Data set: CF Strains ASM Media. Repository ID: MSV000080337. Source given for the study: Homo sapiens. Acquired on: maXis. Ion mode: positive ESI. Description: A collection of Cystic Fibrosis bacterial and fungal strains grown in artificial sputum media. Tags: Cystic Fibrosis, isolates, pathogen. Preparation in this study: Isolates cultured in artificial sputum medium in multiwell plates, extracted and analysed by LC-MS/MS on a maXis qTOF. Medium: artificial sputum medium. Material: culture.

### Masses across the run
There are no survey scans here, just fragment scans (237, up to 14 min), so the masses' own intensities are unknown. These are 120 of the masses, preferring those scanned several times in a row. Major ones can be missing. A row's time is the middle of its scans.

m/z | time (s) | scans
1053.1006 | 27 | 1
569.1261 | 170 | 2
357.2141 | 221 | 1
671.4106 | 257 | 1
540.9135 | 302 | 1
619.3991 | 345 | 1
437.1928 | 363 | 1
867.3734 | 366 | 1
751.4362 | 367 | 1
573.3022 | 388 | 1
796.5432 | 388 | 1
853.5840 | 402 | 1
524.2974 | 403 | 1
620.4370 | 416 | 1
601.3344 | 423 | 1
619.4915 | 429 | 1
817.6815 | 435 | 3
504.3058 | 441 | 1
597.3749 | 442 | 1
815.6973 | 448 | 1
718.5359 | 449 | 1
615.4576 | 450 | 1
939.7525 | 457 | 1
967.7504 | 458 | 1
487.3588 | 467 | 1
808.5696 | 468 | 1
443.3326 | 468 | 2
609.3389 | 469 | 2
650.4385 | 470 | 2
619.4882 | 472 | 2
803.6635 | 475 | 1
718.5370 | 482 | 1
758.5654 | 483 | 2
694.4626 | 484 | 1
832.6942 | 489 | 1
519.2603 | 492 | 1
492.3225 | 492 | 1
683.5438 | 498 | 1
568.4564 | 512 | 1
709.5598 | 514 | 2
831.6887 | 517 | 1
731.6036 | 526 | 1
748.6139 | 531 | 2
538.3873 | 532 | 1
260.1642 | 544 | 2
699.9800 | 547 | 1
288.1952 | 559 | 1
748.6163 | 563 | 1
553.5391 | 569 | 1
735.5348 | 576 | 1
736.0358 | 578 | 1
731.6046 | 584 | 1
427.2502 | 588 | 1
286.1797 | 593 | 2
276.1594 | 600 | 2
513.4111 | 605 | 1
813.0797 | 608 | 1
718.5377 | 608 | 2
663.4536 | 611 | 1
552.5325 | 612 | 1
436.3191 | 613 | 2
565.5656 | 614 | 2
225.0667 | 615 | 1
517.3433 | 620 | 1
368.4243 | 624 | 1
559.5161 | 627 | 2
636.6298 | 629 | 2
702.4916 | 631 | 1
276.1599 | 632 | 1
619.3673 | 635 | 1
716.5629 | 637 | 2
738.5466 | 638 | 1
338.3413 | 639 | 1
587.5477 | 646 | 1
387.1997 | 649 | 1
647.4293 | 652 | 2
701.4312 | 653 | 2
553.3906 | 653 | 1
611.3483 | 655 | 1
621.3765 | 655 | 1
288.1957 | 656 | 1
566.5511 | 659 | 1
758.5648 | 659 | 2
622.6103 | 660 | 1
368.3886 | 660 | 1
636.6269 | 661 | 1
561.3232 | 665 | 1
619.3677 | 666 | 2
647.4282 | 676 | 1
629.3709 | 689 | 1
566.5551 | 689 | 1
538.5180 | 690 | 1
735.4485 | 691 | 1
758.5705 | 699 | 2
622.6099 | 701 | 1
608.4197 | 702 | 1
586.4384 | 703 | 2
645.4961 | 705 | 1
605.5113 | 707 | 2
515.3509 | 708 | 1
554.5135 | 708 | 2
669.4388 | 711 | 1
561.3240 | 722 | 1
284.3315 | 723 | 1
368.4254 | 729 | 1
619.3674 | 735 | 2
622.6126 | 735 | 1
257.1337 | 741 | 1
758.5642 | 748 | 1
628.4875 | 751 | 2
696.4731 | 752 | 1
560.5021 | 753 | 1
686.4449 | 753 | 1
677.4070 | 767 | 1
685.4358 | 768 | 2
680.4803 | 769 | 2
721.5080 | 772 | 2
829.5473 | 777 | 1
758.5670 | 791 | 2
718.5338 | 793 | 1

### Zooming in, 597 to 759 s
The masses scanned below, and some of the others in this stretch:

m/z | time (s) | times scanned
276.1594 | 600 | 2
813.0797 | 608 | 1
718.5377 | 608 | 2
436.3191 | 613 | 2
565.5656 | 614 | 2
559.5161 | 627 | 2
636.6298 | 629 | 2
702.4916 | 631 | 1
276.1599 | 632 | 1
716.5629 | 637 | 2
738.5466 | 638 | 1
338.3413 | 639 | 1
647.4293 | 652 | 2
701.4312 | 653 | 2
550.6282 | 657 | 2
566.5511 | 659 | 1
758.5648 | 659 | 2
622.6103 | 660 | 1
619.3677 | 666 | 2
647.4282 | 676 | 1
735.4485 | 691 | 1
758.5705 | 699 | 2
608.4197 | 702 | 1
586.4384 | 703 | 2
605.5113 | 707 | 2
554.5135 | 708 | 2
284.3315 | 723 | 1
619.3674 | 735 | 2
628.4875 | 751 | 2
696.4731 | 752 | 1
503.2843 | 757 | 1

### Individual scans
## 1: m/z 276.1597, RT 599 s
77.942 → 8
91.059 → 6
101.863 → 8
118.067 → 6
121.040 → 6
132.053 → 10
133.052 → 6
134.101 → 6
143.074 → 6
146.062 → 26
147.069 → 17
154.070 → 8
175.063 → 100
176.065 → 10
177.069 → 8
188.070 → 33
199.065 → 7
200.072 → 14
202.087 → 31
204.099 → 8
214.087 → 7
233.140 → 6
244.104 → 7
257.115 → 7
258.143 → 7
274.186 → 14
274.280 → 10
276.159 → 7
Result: Ion C16H22NO3+, likely [M+H]+ of C16H21NO3; structure open.
Fragment ions:
276.159 C16H22NO3+ precursor
214.087 C13H12NO2+
202.087 C12H12NO2+
188.070 C11H10NO2+

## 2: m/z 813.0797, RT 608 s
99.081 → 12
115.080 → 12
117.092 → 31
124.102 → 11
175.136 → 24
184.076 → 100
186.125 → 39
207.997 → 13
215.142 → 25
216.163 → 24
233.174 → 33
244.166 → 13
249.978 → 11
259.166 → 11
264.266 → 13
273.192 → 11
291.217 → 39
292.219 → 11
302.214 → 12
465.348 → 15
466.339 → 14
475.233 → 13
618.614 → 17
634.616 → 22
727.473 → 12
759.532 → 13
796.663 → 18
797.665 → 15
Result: Low-mass fragments fit 117.092 C6H13O2+, 99.081 C6H11O+. No formula scored well. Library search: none.

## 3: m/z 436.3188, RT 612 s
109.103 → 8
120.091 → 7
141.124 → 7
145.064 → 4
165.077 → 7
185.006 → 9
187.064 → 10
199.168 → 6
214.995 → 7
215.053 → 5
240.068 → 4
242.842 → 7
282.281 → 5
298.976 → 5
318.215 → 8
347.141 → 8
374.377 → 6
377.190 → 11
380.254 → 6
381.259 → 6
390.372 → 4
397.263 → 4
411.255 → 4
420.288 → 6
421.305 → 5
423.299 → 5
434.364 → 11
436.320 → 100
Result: Best ion formula, uncertain: C22H47NO5P+.

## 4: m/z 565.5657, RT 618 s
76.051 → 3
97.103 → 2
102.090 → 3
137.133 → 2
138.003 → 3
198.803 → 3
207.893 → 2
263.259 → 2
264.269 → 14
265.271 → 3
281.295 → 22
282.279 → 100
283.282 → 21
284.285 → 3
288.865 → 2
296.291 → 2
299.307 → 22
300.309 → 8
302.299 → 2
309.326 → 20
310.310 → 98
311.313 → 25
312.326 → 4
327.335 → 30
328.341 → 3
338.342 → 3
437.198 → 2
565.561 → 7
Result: [M+H]+ of C36H72N2O2; probably N-[2-(hexadecanoylamino)ethyl]octadecanamide, CCCCCCCCCCCCCCCCCC(=O)NCCNC(=O)CCCCCCCCCCCCCCC or a near isomer.
Fragment ions:
565.561 C36H73N2O2+ precursor
327.335 C20H43N2O+
310.310 C20H40NO+
309.326 C20H41N2+
299.307 C18H39N2O+
282.279 C18H36NO+
281.295 C18H37N2+
264.269 C18H34N+

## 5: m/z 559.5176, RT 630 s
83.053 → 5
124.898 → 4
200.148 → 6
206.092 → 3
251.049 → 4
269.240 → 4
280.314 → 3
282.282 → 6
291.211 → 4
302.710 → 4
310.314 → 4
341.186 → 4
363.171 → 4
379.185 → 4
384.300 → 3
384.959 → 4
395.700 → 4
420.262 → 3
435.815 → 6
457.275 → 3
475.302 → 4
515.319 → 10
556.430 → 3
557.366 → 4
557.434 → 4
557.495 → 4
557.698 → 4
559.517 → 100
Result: Best ion formula, uncertain: C34H68N2NaO2+. Another ion of the same compound would help confirm this.

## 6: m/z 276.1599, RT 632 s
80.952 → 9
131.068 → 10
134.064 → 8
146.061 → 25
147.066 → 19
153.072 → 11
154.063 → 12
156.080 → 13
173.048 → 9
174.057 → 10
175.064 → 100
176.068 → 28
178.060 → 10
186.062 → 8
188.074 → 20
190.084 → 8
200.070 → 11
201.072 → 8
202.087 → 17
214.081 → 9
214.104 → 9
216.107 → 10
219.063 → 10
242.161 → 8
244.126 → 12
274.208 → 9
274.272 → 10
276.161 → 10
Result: Ion C16H22NO3+, likely [M+H]+ of C16H21NO3; structure open.
Fragment ions:
276.161 C16H22NO3+ precursor
202.087 C12H12NO2+
156.080 C11H10N+
146.061 C9H8NO+

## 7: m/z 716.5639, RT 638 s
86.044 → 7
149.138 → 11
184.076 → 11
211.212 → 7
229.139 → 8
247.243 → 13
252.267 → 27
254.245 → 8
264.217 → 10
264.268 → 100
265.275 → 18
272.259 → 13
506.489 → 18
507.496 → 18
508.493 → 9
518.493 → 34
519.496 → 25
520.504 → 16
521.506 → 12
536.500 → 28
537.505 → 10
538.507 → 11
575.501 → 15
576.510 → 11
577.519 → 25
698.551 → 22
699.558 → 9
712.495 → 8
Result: Ion C40H78NO9+, likely [M+H]+ of C40H77NO9; structure open.
Fragment ions:
698.551 C40H76NO8+
577.519 C37H69O4+
575.501 C37H67O4+
536.500 C34H66NO3+
521.506 C38H65+
519.496 C38H63+
518.493 C34H64NO2+
507.496 C37H63+
506.489 C33H64NO2+
272.259 C16H34NO2+
264.268 C18H34N+
264.217 C13H30NO4+
252.267 C17H34N+
247.243 C18H31+
184.076 C12H10NO+

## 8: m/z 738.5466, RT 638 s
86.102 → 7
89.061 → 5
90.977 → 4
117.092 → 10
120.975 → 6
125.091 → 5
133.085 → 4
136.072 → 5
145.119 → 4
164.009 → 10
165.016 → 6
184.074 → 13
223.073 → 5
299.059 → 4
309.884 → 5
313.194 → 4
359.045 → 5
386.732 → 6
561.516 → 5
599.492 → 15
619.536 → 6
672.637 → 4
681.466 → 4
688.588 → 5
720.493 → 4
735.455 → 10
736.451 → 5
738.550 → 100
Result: Appears at about the same time as scan 7, and the two masses fit one molecule, C40H77NO9, as [M+H]+ there and [M+Na]+ here. Without that clue: Lipid: PC O-34:5 (C42H76NO7P, [M+H]+).
Fragment ions:
738.550 C42H77NO7P+ precursor
223.073 C8H16O5P+
184.074 C5H15NO4P+
117.092 C6H13O2+

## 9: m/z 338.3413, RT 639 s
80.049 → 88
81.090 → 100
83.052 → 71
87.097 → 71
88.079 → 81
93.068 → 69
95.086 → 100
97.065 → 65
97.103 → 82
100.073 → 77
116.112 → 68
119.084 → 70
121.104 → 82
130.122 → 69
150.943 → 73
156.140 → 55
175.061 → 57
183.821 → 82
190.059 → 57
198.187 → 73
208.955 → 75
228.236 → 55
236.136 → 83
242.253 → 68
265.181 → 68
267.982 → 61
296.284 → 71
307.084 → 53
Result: Best ion formula, uncertain: C22H44NO+. The call may need more than this one scan. Much of the strong signal is not assigned to this ion.

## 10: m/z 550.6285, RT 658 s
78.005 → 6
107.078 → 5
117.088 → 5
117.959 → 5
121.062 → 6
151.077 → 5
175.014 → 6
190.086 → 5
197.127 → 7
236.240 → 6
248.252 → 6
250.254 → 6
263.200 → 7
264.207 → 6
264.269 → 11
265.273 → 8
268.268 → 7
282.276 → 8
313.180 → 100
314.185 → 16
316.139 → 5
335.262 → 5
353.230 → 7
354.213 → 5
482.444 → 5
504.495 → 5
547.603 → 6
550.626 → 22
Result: Best ion formula, uncertain: C38H80N+. Much of the strong signal is not assigned to this ion.

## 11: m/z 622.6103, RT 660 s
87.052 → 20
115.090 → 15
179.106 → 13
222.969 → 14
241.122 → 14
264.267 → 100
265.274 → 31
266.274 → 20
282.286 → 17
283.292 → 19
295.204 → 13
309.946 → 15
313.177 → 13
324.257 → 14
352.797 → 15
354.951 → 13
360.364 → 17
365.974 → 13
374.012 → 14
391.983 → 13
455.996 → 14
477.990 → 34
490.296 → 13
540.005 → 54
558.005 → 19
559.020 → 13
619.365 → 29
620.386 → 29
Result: Tentatively the lipid Cer 40:1;O2 (C40H79NO3, [M+H]+).

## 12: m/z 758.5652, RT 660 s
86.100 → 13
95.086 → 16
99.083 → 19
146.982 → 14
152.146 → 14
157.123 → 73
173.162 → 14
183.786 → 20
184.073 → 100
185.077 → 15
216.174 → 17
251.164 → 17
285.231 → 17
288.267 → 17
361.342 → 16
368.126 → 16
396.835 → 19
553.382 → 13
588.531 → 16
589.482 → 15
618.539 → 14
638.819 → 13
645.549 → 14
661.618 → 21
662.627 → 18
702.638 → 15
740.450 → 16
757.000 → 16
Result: Tentatively the lipid PC 34:2 (C42H80NO8P, [M+H]+).
Fragment ions:
645.549 C41H73O5+
589.482 C37H65O5+
553.382 C28H58O8P+
288.267 C20H34N+
251.164 C15H23O3+
216.174 C15H22N+
184.073 C5H15NO4P+
157.123 C9H17O2+
95.086 C7H11+

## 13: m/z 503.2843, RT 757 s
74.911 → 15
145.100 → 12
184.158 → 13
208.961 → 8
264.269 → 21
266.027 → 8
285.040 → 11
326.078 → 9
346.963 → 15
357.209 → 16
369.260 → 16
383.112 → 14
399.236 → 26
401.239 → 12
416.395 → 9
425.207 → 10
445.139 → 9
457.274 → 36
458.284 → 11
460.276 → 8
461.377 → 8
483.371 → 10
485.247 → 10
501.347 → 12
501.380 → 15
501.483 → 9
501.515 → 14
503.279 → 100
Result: Mass differences fit HNCO to 460.276. No formula scored well. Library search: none.

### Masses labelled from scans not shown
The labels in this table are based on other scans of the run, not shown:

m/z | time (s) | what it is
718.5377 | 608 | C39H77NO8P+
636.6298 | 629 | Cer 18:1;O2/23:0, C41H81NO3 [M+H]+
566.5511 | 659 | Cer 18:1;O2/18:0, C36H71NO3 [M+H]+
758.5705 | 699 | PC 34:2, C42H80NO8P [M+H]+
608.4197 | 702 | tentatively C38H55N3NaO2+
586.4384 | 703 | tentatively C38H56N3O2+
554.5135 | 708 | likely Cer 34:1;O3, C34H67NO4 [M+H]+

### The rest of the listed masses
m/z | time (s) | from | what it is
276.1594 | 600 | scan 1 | probably C16H21NO3 [M+H]+
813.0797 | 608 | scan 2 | unknown
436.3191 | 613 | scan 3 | tentatively C22H47NO5P+
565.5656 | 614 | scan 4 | likely N-[2-(hexadecanoylamino)ethyl]octadecanamide or an isomer, C36H72N2O2 [M+H]+, usually a lab contaminant
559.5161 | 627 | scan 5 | tentatively C34H68N2NaO2+
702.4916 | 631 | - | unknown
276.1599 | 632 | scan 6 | probably C16H21NO3 [M+H]+
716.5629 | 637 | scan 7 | probably C40H77NO9 [M+H]+
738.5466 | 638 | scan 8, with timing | PC O-34:5, C42H76NO7P [M+H]+, though it may just be [M+Na]+ of the molecule that gives 716.5629 (C40H77NO9)
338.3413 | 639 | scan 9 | tentatively C22H44NO+ (the spectrum may be mixed)
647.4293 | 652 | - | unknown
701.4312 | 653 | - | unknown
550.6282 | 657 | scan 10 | tentatively C38H80N+ (the spectrum may be mixed)
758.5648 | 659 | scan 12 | tentatively PC 34:2, C42H80NO8P [M+H]+
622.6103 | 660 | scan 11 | tentatively Cer 40:1;O2, C40H79NO3 [M+H]+
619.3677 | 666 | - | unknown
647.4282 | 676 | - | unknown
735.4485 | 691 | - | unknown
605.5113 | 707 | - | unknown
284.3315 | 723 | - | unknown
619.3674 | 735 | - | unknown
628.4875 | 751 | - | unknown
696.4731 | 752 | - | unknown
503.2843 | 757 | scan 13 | unknown